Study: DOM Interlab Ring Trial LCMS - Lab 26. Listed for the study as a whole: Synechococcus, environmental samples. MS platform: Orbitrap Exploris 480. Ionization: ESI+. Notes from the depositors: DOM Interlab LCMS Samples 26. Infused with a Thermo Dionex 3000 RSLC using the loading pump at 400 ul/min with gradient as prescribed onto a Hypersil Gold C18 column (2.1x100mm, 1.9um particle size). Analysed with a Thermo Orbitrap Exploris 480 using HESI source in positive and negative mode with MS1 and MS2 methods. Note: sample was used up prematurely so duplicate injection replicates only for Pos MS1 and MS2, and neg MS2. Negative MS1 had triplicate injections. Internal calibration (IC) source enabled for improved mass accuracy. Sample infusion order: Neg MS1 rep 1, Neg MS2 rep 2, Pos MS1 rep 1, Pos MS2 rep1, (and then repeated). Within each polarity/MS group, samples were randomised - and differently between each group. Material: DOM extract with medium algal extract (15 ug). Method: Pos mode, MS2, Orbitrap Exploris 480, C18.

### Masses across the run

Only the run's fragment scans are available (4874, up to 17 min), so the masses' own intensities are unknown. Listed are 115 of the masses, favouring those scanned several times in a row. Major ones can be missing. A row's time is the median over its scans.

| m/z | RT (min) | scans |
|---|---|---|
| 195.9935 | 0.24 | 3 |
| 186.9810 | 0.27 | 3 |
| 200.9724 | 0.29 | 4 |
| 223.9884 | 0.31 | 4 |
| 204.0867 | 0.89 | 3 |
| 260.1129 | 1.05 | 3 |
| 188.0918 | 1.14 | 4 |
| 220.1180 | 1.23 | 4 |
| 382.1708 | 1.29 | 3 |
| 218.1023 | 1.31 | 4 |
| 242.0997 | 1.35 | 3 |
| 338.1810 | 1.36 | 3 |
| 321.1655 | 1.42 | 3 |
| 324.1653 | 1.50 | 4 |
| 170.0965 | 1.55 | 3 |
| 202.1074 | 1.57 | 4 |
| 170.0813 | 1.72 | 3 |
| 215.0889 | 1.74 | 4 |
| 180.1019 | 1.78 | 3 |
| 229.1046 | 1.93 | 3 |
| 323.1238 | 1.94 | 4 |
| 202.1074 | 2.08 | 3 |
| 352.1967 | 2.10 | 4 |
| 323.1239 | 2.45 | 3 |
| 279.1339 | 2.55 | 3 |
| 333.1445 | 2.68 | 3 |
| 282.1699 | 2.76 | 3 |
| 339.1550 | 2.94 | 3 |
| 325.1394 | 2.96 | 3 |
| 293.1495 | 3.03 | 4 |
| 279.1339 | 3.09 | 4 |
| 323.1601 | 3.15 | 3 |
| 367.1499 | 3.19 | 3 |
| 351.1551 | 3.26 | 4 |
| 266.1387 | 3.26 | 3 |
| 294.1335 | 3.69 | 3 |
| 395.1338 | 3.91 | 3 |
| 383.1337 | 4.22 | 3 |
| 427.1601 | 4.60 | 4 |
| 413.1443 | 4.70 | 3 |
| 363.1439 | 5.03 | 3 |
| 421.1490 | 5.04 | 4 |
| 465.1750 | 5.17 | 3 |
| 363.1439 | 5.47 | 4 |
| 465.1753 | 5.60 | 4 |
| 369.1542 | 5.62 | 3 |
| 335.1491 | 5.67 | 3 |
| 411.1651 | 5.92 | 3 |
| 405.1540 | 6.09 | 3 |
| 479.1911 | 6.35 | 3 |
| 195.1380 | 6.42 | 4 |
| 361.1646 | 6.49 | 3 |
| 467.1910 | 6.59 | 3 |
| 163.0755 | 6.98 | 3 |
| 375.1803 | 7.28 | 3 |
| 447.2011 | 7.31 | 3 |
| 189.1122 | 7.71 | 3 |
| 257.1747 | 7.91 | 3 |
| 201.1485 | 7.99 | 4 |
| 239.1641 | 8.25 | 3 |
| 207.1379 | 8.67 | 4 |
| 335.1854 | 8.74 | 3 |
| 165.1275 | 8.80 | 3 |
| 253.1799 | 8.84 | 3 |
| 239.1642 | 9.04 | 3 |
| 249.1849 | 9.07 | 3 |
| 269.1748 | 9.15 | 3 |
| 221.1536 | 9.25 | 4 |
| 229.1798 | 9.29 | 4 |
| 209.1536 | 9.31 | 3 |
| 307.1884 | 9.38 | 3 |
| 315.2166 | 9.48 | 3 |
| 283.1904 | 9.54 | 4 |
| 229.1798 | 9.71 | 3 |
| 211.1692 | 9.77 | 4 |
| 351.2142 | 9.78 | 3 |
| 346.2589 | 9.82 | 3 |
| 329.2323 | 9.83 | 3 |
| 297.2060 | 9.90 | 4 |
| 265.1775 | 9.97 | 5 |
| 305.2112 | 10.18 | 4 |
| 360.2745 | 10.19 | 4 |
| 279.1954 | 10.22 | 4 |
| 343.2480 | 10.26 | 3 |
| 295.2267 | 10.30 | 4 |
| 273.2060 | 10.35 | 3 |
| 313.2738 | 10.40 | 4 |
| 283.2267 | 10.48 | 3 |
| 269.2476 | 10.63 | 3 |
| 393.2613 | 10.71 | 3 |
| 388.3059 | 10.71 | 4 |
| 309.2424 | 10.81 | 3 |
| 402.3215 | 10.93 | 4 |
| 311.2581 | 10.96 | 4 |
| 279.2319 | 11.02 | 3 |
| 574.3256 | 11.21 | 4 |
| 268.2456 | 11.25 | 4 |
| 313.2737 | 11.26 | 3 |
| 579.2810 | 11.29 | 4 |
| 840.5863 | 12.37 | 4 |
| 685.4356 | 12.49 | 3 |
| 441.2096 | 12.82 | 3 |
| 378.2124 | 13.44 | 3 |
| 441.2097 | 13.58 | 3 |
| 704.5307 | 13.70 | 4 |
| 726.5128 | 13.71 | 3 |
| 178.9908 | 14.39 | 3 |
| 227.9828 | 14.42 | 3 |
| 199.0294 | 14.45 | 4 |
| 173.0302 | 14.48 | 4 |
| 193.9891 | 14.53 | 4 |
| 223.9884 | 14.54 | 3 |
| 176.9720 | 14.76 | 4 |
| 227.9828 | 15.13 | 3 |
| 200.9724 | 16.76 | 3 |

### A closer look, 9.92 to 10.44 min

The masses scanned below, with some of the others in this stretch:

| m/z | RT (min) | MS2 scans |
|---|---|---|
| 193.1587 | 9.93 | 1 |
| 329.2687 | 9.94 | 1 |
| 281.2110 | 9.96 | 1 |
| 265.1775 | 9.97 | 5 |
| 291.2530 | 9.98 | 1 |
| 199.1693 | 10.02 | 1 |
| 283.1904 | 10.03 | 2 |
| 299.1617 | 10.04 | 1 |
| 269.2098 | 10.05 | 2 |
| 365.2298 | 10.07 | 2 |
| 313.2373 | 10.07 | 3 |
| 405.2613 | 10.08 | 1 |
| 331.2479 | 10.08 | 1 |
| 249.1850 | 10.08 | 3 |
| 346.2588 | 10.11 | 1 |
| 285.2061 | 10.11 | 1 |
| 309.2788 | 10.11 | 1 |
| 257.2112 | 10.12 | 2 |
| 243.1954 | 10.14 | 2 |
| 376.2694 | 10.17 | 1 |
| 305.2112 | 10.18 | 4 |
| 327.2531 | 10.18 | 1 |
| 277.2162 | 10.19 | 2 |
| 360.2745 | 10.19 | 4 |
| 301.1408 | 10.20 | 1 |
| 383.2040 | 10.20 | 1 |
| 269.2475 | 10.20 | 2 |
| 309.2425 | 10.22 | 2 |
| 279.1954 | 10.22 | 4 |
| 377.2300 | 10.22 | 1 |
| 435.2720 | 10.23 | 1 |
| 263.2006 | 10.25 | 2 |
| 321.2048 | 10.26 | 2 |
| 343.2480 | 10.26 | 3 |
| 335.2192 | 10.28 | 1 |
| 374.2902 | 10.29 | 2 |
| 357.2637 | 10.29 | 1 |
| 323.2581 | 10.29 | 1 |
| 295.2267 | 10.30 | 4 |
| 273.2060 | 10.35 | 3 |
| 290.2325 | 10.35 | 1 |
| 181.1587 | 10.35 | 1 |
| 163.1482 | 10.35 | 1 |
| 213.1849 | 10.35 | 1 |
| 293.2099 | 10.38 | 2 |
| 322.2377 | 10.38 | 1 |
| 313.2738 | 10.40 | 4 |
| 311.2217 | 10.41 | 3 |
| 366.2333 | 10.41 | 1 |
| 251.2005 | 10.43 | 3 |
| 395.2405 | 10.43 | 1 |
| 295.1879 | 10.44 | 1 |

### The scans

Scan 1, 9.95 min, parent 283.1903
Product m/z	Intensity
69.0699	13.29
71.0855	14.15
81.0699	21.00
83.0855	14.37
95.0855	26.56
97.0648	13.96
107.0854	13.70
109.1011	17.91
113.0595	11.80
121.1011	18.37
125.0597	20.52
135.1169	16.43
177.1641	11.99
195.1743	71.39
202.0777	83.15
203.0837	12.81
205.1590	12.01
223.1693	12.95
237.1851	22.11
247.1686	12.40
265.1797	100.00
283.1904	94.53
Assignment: C16H27O4+; most likely C16H26O4 as [M+H]+. No structure assigned.
Peaks: 283.1904 = precursor; 265.1797 = C16H25O3+ loss of H2O; 247.1686 = C16H23O2+ loss of 2 H2O; 237.1851 = C15H25O2+ loss of CH2O2; 223.1693 = C14H23O2+ loss of C2H4O2; 205.1590 = C14H21O+ loss of C2H6O3; 195.1743 = C13H23O+ loss of C3H4O3; 177.1641 = C13H21+; 135.1169 = C10H15+; 125.0597 = C7H9O2+; 121.1011 = C9H13+; 113.0595 = C6H9O2+; 109.1011 = C8H13+; 107.0854 = C8H11+; 97.0648 = C6H9O+; 95.0855 = C7H11+; 83.0855 = C6H11+; 81.0699 = C6H9+; 71.0855 = C5H11+; 69.0699 = C5H9+

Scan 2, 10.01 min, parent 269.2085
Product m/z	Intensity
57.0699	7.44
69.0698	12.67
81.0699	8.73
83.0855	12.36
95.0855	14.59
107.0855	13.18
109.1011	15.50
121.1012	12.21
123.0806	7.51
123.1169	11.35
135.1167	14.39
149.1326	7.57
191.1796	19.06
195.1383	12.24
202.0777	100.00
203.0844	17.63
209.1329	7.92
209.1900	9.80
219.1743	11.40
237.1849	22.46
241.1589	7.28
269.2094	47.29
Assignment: Small ions: 69.0698 C5H9+, 57.0699 C4H9+.

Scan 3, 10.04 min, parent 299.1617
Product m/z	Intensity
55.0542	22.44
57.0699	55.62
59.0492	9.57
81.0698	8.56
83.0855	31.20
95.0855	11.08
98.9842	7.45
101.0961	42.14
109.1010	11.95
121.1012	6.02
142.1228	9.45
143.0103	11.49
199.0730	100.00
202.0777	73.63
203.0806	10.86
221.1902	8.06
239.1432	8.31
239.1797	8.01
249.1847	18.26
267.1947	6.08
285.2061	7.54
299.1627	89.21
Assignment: [M+H]+ of C12H27O6P; best candidate, uncertain: Bis(2-butoxyethyl) hydrogen phosphate, CCCCOCCOP(=O)(O)OCCOCCCC.
Peaks: 299.1627 = precursor; 199.0730 = C6H16O5P+; 143.0103 = C2H8O5P+; 121.1012 = C9H13+; 109.1010 = C8H13+; 101.0961 = C6H13O+; 98.9842 = H4O4P+; 95.0855 = C7H11+; 83.0855 = C6H11+; 81.0698 = C6H9+; 59.0492 = C3H7O+; 57.0699 = C4H9+; 55.0542 = C4H7+
Chance of each structure for C12H27O6P [M+H]+: 0.67 Bis(2-butoxyethyl) hydrogen phosphate, CCCCOCCOP(=O)(O)OCCOCCCC; 0.03 bis[2-(2-methylpropoxy)ethyl] hydrogen phosphate, CC(C)COCCOP(=O)(O)OCCOCC(C)C; 0.30 not listed

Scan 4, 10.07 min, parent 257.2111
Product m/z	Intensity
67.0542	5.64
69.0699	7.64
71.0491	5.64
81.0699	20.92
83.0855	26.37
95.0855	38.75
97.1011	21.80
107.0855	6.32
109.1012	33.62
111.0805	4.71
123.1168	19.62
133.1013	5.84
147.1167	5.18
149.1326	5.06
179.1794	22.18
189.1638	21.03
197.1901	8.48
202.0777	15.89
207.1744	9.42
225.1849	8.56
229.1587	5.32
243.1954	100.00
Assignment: C15H29O3+; most likely C15H28O3 as [M+H]+. No structure assigned.
Peaks: 243.1954 = C14H27O3+ loss of CH2; 225.1849 = C14H25O2+ loss of CH4O; 207.1744 = C14H23O+; 197.1901 = C13H25O+ loss of C2H4O2; 189.1638 = C14H21+; 179.1794 = C13H23+ loss of C2H6O3; 133.1013 = C10H13+; 123.1168 = C9H15+; 111.0805 = C7H11O+; 109.1012 = C8H13+; 107.0855 = C8H11+; 97.1011 = C7H13+; 95.0855 = C7H11+; 83.0855 = C6H11+; 81.0699 = C6H9+; 71.0491 = C4H7O+; 69.0699 = C5H9+; 67.0542 = C5H7+
Chance of each structure for C15H28O3 [M+H]+: 0.15 methyl 12-oxotetradecanoate, CCC(=O)CCCCCCCCCCC(=O)OC; 0.85 not listed

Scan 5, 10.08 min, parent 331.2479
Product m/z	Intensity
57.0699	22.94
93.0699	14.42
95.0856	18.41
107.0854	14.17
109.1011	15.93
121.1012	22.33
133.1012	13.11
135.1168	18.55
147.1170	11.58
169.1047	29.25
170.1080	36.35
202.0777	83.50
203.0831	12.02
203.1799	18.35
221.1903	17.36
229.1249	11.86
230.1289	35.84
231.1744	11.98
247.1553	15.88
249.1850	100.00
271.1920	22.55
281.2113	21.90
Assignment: Composition C18H35O5+; not identified further. Another ion of the same compound would help confirm this.
Peaks: 281.2113 = C17H29O3+; 249.1850 = C16H25O2+; 231.1744 = C16H23O+; 221.1903 = C15H25O+; 203.1799 = C15H23+; 170.1080 = C13H14+•; 147.1170 = C11H15+; 135.1168 = C10H15+; 133.1012 = C10H13+; 121.1012 = C9H13+; 109.1011 = C8H13+; 107.0854 = C8H11+; 95.0856 = C7H11+; 93.0699 = C7H9+; 57.0699 = C4H9+

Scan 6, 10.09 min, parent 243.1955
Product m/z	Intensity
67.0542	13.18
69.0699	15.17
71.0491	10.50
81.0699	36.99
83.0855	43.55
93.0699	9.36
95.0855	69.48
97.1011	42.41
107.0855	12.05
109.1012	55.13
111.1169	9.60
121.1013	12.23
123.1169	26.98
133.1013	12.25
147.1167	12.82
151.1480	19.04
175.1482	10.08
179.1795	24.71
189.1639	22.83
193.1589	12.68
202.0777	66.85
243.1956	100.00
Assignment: Composition C14H27O3+; not identified further.
Peaks: 243.1956 = precursor; 193.1589 = C13H21O+; 189.1639 = C14H21+ loss of 3 H2O; 179.1795 = C13H23+ loss of CH2O2 + H2O; 175.1482 = C13H19+; 151.1480 = C11H19+ loss of C3H8O3; 147.1167 = C11H15+; 133.1013 = C10H13+; 123.1169 = C9H15+; 121.1013 = C9H13+; 111.1169 = C8H15+; 109.1012 = C8H13+; 107.0855 = C8H11+; 97.1011 = C7H13+; 95.0855 = C7H11+; 93.0699 = C7H9+; 83.0855 = C6H11+; 81.0699 = C6H9+; 71.0491 = C4H7O+; 69.0699 = C5H9+; 67.0542 = C5H7+

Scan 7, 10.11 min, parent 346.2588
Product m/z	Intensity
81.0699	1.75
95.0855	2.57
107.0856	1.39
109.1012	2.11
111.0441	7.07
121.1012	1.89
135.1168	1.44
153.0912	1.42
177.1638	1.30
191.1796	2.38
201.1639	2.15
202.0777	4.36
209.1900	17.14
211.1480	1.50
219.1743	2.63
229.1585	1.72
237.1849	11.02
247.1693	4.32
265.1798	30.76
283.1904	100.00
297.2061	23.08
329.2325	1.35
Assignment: Composition C18H36NO5+; not identified further.
Peaks: 297.2061 = C17H29O4+; 283.1904 = C16H27O4+; 265.1798 = C16H25O3+; 247.1693 = C16H23O2+; 237.1849 = C15H25O2+; 209.1900 = C14H25O+; 111.0441 = C6H7O2+

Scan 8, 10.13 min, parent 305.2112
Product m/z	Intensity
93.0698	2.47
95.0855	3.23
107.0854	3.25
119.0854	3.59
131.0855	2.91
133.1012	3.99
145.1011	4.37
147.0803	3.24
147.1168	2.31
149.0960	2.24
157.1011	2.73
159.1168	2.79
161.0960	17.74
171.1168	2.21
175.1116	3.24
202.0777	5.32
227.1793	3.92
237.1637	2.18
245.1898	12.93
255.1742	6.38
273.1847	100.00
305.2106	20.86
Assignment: Composition C19H29O3+; not identified further.
Peaks: 305.2106 = precursor; 273.1847 = C18H25O2+ loss of CH4O; 255.1742 = C18H23O+; 245.1898 = C17H25O+ loss of C2H4O2; 161.0960 = C11H13O+; 145.1011 = C11H13+
Chance of each structure for C19H28O3 [M+H]+: 0.24 CCC=CC=C1C(=O)C=CC1CCCCCCCC(=O)OC; 0.76 not listed

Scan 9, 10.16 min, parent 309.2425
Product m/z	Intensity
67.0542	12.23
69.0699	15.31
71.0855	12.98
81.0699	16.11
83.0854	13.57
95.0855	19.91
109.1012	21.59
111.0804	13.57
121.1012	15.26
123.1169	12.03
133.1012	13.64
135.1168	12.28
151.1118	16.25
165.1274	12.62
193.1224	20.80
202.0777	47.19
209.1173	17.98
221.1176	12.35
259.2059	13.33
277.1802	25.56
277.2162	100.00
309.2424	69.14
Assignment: Composition C19H33O3+; not identified further.
Peaks: 309.2424 = precursor; 277.2162 = C18H29O2+ loss of CH4O; 259.2059 = C18H27O+; 209.1173 = C12H17O3+; 193.1224 = C12H17O2+; 165.1274 = C11H17O+; 151.1118 = C10H15O+; 135.1168 = C10H15+; 133.1012 = C10H13+; 123.1169 = C9H15+; 121.1012 = C9H13+; 111.0804 = C7H11O+; 109.1012 = C8H13+; 95.0855 = C7H11+; 83.0854 = C6H11+; 81.0699 = C6H9+; 71.0855 = C5H11+; 69.0699 = C5H9+; 67.0542 = C5H7+

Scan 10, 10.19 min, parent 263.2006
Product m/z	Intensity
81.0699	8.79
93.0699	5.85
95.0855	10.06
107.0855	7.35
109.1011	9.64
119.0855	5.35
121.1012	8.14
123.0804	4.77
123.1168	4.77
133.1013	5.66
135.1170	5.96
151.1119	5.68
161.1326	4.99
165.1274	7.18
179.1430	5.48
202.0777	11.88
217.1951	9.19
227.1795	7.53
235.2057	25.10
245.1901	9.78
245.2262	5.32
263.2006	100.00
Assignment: Composition C17H27O2+; not identified further.
Peaks: 263.2006 = precursor; 245.1901 = C17H25O+ loss of H2O; 235.2057 = C16H27O+ loss of CO; 227.1795 = C17H23+ loss of 2 H2O; 217.1951 = C16H25+ loss of CH2O2; 179.1430 = C12H19O+ loss of C5H8O; 165.1274 = C11H17O+ loss of C6H10O; 161.1326 = C12H17+; 151.1119 = C10H15O+; 135.1170 = C10H15+; 133.1013 = C10H13+; 123.1168 = C9H15+; 123.0804 = C8H11O+; 121.1012 = C9H13+; 119.0855 = C9H11+; 109.1011 = C8H13+; 107.0855 = C8H11+; 95.0855 = C7H11+; 93.0699 = C7H9+; 81.0699 = C6H9+

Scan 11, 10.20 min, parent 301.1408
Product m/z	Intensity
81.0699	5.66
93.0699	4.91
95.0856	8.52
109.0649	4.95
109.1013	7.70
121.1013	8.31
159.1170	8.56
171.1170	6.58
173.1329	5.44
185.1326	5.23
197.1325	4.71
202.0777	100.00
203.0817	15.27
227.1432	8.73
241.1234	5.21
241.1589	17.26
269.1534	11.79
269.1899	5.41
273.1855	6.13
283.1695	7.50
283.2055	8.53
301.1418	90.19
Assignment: Composition C16H22NaO4+; not identified further. Another ion of the same compound would help confirm this.

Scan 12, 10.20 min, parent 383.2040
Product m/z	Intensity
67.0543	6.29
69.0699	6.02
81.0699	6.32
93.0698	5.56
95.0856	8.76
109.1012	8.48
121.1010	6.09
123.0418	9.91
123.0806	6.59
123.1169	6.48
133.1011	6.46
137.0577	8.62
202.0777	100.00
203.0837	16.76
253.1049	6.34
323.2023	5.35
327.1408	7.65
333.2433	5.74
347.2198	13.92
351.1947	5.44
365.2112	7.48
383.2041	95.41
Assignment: Composition C18H32NaO7+; not identified further. Another ion of the same compound would help confirm this.

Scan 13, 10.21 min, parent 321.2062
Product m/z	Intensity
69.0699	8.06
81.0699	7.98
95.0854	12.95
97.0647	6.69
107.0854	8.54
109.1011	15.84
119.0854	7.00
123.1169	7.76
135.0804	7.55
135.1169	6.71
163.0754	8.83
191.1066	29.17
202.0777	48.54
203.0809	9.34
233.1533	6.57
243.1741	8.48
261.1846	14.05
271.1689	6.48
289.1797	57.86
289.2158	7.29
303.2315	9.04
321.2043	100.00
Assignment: Composition C19H29O4+; not identified further.
Peaks: 321.2043 = precursor; 289.1797 = C18H25O3+ loss of CH4O; 271.1689 = C18H23O2+; 261.1846 = C17H25O2+ loss of C2H4O2; 243.1741 = C17H23O+ loss of C2H6O3; 233.1533 = C15H21O2+ loss of C4H8O2; 191.1066 = C12H15O2+; 163.0754 = C10H11O2+; 135.1169 = C10H15+; 135.0804 = C9H11O+; 123.1169 = C9H15+; 119.0854 = C9H11+; 109.1011 = C8H13+; 107.0854 = C8H11+; 97.0647 = C6H9O+; 95.0854 = C7H11+; 81.0699 = C6H9+; 69.0699 = C5H9+

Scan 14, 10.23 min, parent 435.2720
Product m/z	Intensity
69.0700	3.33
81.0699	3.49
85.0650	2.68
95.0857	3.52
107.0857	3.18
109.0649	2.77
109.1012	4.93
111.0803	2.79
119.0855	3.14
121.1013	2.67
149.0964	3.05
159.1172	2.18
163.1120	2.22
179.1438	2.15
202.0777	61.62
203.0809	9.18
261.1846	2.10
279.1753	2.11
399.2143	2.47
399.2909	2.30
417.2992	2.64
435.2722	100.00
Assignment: Small ions: 119.0855 C9H11+, 109.1012 C8H13+, 107.0857 C8H11+, 95.0857 C7H11+, 81.0699 C6H9+, 69.0700 C5H9+.

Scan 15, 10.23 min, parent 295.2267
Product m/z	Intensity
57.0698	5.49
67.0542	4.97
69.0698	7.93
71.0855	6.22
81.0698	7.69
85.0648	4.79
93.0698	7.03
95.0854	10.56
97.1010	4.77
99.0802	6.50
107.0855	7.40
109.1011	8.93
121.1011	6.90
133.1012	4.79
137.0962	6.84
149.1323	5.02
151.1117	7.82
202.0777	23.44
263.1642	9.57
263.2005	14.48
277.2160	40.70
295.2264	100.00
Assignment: Composition C18H31O3+; not identified further.
Peaks: 295.2264 = precursor; 277.2160 = C18H29O2+ loss of H2O; 263.2005 = C17H27O2+ loss of CH4O; 151.1117 = C10H15O+; 149.1323 = C11H17+; 137.0962 = C9H13O+; 133.1012 = C10H13+; 121.1011 = C9H13+; 109.1011 = C8H13+; 107.0855 = C8H11+; 99.0802 = C6H11O+; 97.1010 = C7H13+; 95.0854 = C7H11+; 93.0698 = C7H9+; 85.0648 = C5H9O+; 81.0698 = C6H9+; 71.0855 = C5H11+; 69.0698 = C5H9+; 67.0542 = C5H7+; 57.0698 = C4H9+

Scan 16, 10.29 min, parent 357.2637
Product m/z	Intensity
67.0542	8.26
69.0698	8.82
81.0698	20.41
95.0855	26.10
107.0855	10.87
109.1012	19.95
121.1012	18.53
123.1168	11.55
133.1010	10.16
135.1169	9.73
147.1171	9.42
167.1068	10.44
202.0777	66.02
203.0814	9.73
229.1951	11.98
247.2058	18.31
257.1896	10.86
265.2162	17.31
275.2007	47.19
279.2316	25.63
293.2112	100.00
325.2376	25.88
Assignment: C20H37O5+; most likely C20H36O5 as [M+H]+. No structure assigned.
Peaks: 325.2376 = C19H33O4+ loss of CH4O; 293.2112 = C18H29O3+; 279.2316 = C18H31O2+ loss of C2H6O3; 275.2007 = C18H27O2+; 265.2162 = C17H29O2+ loss of C3H8O3; 257.1896 = C18H25O+; 247.2058 = C17H27O+; 229.1951 = C17H25+; 167.1068 = C10H15O2+; 147.1171 = C11H15+; 135.1169 = C10H15+; 133.1010 = C10H13+; 123.1168 = C9H15+; 121.1012 = C9H13+; 109.1012 = C8H13+; 107.0855 = C8H11+; 95.0855 = C7H11+; 81.0698 = C6H9+; 69.0698 = C5H9+; 67.0542 = C5H7+

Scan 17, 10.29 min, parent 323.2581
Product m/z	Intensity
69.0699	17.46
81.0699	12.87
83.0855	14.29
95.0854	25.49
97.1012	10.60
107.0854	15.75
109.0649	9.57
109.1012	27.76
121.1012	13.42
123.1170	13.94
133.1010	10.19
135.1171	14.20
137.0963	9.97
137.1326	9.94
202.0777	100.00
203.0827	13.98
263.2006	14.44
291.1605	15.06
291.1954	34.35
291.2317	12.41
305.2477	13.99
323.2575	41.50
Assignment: C20H35O3+; most likely C20H34O3 as [M+H]+. No structure assigned.
Peaks: 323.2575 = precursor; 305.2477 = C20H33O2+ loss of H2O; 291.2317 = C19H31O2+ loss of CH4O; 263.2006 = C17H27O2+ loss of C3H8O; 137.1326 = C10H17+; 137.0963 = C9H13O+; 135.1171 = C10H15+; 133.1010 = C10H13+; 123.1170 = C9H15+; 121.1012 = C9H13+; 109.1012 = C8H13+; 109.0649 = C7H9O+; 107.0854 = C8H11+; 97.1012 = C7H13+; 95.0854 = C7H11+; 83.0855 = C6H11+; 81.0699 = C6H9+; 69.0699 = C5H9+

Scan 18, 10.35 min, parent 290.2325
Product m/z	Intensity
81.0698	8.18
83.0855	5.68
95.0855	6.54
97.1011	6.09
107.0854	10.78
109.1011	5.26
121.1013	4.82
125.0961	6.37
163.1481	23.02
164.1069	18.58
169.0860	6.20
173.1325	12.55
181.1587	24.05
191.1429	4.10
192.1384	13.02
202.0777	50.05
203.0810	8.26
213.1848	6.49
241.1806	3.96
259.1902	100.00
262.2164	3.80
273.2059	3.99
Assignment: C15H32NO4+; most likely C15H28O4 as [M+NH4]+. No structure assigned. Likely class: Fatty Acyls.
Peaks: 259.1902 = C14H27O4+ loss of CH5N; 213.1848 = C13H25O2+ loss of C2H7NO2; 192.1384 = C12H18NO+; 191.1429 = C13H19O+; 181.1587 = C12H21O+; 173.1325 = C13H17+; 163.1481 = C12H19+; 125.0961 = C8H13O+; 121.1013 = C9H13+; 109.1011 = C8H13+; 107.0854 = C8H11+; 97.1011 = C7H13+; 95.0855 = C7H11+; 83.0855 = C6H11+; 81.0698 = C6H9+
Chance of each structure for C15H28O4 [M+NH4]+: 0.27 Dimethyl brassylate, COC(=O)CCCCCCCCCCCC(=O)OC; 0.73 not listed

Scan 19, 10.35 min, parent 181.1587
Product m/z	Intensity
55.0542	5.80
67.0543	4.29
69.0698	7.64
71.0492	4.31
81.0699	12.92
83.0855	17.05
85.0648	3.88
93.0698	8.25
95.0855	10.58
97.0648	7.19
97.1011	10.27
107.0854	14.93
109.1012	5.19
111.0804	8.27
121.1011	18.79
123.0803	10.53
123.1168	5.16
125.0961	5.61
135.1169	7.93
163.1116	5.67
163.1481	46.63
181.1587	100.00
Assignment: Composition C12H21O+; not identified further.
Peaks: 181.1587 = precursor; 163.1481 = C12H19+ loss of H2O; 135.1169 = C10H15+ loss of C2H6O; 125.0961 = C8H13O+ loss of C4H8; 123.1168 = C9H15+ loss of C3H6O; 123.0803 = C8H11O+ loss of C4H10; 121.1011 = C9H13+ loss of C3H8O; 111.0804 = C7H11O+ loss of C5H10; 109.1012 = C8H13+ loss of C4H8O; 107.0854 = C8H11+ loss of C4H10O; 97.1011 = C7H13+ loss of C5H8O; 97.0648 = C6H9O+ loss of C6H12; 95.0855 = C7H11+ loss of C5H10O; 93.0698 = C7H9+ loss of C5H12O; 85.0648 = C5H9O+ loss of C7H12; 83.0855 = C6H11+ loss of C6H10O; 81.0699 = C6H9+; 71.0492 = C4H7O+; 69.0698 = C5H9+; 67.0543 = C5H7+; 55.0542 = C4H7+

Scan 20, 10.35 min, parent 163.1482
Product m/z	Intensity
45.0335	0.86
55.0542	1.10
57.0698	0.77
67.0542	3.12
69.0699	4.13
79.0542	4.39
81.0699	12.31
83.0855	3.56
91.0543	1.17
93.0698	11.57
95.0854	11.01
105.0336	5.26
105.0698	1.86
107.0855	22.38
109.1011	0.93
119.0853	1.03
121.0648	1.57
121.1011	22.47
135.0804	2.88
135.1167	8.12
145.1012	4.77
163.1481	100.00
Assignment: Composition C12H19+; not identified further.
Peaks: 163.1481 = precursor; 135.1167 = C10H15+ loss of C2H4; 121.1011 = C9H13+ loss of C3H6; 119.0853 = C9H11+ loss of C3H8; 109.1011 = C8H13+ loss of C4H6; 107.0855 = C8H11+ loss of C4H8; 105.0698 = C8H9+ loss of C4H10; 95.0854 = C7H11+ loss of C5H8; 93.0698 = C7H9+ loss of C5H10; 91.0543 = C7H7+ loss of C5H12; 83.0855 = C6H11+ loss of C6H8; 81.0699 = C6H9+ loss of C6H10; 79.0542 = C6H7+ loss of C6H12; 69.0699 = C5H9+ loss of C7H10; 67.0542 = C5H7+ loss of C7H12; 55.0542 = C4H7+

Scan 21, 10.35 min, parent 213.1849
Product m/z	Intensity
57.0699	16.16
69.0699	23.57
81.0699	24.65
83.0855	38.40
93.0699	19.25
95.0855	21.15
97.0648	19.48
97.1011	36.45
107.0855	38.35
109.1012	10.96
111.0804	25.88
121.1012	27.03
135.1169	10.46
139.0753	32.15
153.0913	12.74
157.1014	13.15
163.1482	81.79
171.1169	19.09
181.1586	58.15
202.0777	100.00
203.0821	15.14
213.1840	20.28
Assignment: Composition C13H25O2+; not identified further.
Peaks: 213.1840 = precursor; 181.1586 = C12H21O+ loss of CH4O; 163.1482 = C12H19+; 135.1169 = C10H15+; 111.0804 = C7H11O+; 109.1012 = C8H13+; 107.0855 = C8H11+; 97.1011 = C7H13+; 97.0648 = C6H9O+; 95.0855 = C7H11+; 93.0699 = C7H9+; 83.0855 = C6H11+; 81.0699 = C6H9+; 69.0699 = C5H9+; 57.0699 = C4H9+

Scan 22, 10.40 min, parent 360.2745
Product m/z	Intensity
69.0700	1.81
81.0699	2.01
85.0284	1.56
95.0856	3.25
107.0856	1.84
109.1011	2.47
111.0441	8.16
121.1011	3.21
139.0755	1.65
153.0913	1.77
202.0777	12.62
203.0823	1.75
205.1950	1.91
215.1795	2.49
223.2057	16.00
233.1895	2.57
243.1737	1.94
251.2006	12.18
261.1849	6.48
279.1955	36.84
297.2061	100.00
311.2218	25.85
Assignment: Composition C19H38NO5+; not identified further.
Peaks: 311.2218 = C18H31O4+; 297.2061 = C17H29O4+; 279.1955 = C17H27O3+; 261.1849 = C17H25O2+; 251.2006 = C16H27O2+; 223.2057 = C15H27O+; 111.0441 = C6H7O2+

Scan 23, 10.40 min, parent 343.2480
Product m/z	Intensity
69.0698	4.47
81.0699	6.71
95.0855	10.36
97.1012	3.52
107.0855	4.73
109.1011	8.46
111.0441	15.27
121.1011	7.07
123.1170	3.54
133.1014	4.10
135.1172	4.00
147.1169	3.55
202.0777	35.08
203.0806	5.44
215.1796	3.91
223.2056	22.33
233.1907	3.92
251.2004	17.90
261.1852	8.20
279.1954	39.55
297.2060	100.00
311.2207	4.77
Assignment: C19H35O5+; most likely C19H34O5 as [M+H]+. No structure assigned. Likely class: Fatty Acyls.
Peaks: 311.2207 = C18H31O4+ loss of CH4O; 297.2060 = C17H29O4+ loss of C2H6O; 279.1954 = C17H27O3+; 261.1852 = C17H25O2+; 251.2004 = C16H27O2+ loss of C3H8O3; 223.2056 = C15H27O+; 135.1172 = C10H15+; 133.1014 = C10H13+; 121.1011 = C9H13+; 111.0441 = C6H7O2+; 109.1011 = C8H13+; 107.0855 = C8H11+; 95.0855 = C7H11+; 81.0699 = C6H9+; 69.0698 = C5H9+

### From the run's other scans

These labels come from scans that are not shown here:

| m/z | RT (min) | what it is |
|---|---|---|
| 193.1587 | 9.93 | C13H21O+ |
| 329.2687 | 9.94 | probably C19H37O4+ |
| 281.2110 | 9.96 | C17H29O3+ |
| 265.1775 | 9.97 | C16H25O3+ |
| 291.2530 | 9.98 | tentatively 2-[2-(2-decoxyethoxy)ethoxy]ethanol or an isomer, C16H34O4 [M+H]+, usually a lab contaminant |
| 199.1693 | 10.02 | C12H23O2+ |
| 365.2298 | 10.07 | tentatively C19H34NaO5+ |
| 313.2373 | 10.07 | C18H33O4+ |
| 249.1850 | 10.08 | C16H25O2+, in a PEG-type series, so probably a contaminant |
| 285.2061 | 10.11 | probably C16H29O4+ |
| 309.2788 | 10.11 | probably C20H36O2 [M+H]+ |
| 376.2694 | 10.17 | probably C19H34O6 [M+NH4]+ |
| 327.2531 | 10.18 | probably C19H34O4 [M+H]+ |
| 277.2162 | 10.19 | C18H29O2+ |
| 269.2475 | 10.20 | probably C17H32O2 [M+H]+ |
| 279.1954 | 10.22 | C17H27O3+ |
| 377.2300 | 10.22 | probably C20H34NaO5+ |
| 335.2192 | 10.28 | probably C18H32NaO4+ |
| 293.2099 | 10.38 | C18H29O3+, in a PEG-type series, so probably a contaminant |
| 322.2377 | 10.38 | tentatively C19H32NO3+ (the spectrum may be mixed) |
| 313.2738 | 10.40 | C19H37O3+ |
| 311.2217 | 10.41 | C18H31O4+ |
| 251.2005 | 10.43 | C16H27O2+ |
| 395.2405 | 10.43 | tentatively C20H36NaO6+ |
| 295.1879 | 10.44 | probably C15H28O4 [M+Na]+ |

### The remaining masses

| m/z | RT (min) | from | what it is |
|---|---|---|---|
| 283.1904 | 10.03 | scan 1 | probably C16H26O4 [M+H]+ |
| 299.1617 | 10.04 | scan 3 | tentatively Bis(2-butoxyethyl) hydrogen phosphate, C12H27O6P [M+H]+, usually a lab contaminant |
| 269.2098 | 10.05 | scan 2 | not assigned |
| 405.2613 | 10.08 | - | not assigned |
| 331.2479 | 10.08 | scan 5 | probably C18H35O5+ |
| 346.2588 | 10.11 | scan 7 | C18H36NO5+ |
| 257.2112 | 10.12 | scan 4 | probably C15H28O3 [M+H]+ |
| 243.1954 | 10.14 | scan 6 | C14H27O3+ |
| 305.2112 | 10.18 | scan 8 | C19H29O3+ |
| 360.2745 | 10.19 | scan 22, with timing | probably [M+NH4]+ of the molecule that gives 343.2480 (C19H34O5) |
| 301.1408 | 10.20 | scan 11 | probably C16H22NaO4+ |
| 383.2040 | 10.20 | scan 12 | probably C18H32NaO7+ |
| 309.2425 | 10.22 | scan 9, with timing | probably [M+H-H2O]+ of the molecule that gives 327.2531 (C19H34O4) |
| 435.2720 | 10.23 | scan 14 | not assigned |
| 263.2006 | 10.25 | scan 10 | C17H27O2+ |
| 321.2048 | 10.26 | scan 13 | C19H29O4+ |
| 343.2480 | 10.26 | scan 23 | probably C19H34O5 [M+H]+ |
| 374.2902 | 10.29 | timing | probably [M+NH4]+ of the molecule that gives 357.2637 (C20H36O5) |
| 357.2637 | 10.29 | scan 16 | probably C20H36O5 [M+H]+ |
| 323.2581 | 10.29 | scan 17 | probably C20H34O3 [M+H]+ |
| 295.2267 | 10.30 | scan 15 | C18H31O3+ |
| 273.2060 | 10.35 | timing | probably [M+H]+ of the molecule that gives 290.2325 (C15H28O4) |
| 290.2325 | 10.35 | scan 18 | probably C15H28O4 [M+NH4]+ |
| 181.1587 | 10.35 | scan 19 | C12H21O+ |
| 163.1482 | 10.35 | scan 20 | C12H19+ |
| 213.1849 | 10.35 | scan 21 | C13H25O2+ |
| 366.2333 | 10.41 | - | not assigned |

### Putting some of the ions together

- At 10.18 min, 2 masses probably come from one molecule, C19H34O4: 327.2531 [M+H]+ and 309.2425 [M+H-H2O]+.
- At 10.26 min, 2 masses probably come from one molecule, C19H34O5: 343.2480 [M+H]+ and 360.2745 [M+NH4]+.
- At 10.29 min, 2 masses probably come from one molecule, C20H36O5: 357.2637 [M+H]+ and 374.2902 [M+NH4]+.
- At 10.35 min, 2 masses probably come from one molecule, C15H28O4: 290.2325 [M+NH4]+ and 273.2060 [M+H]+.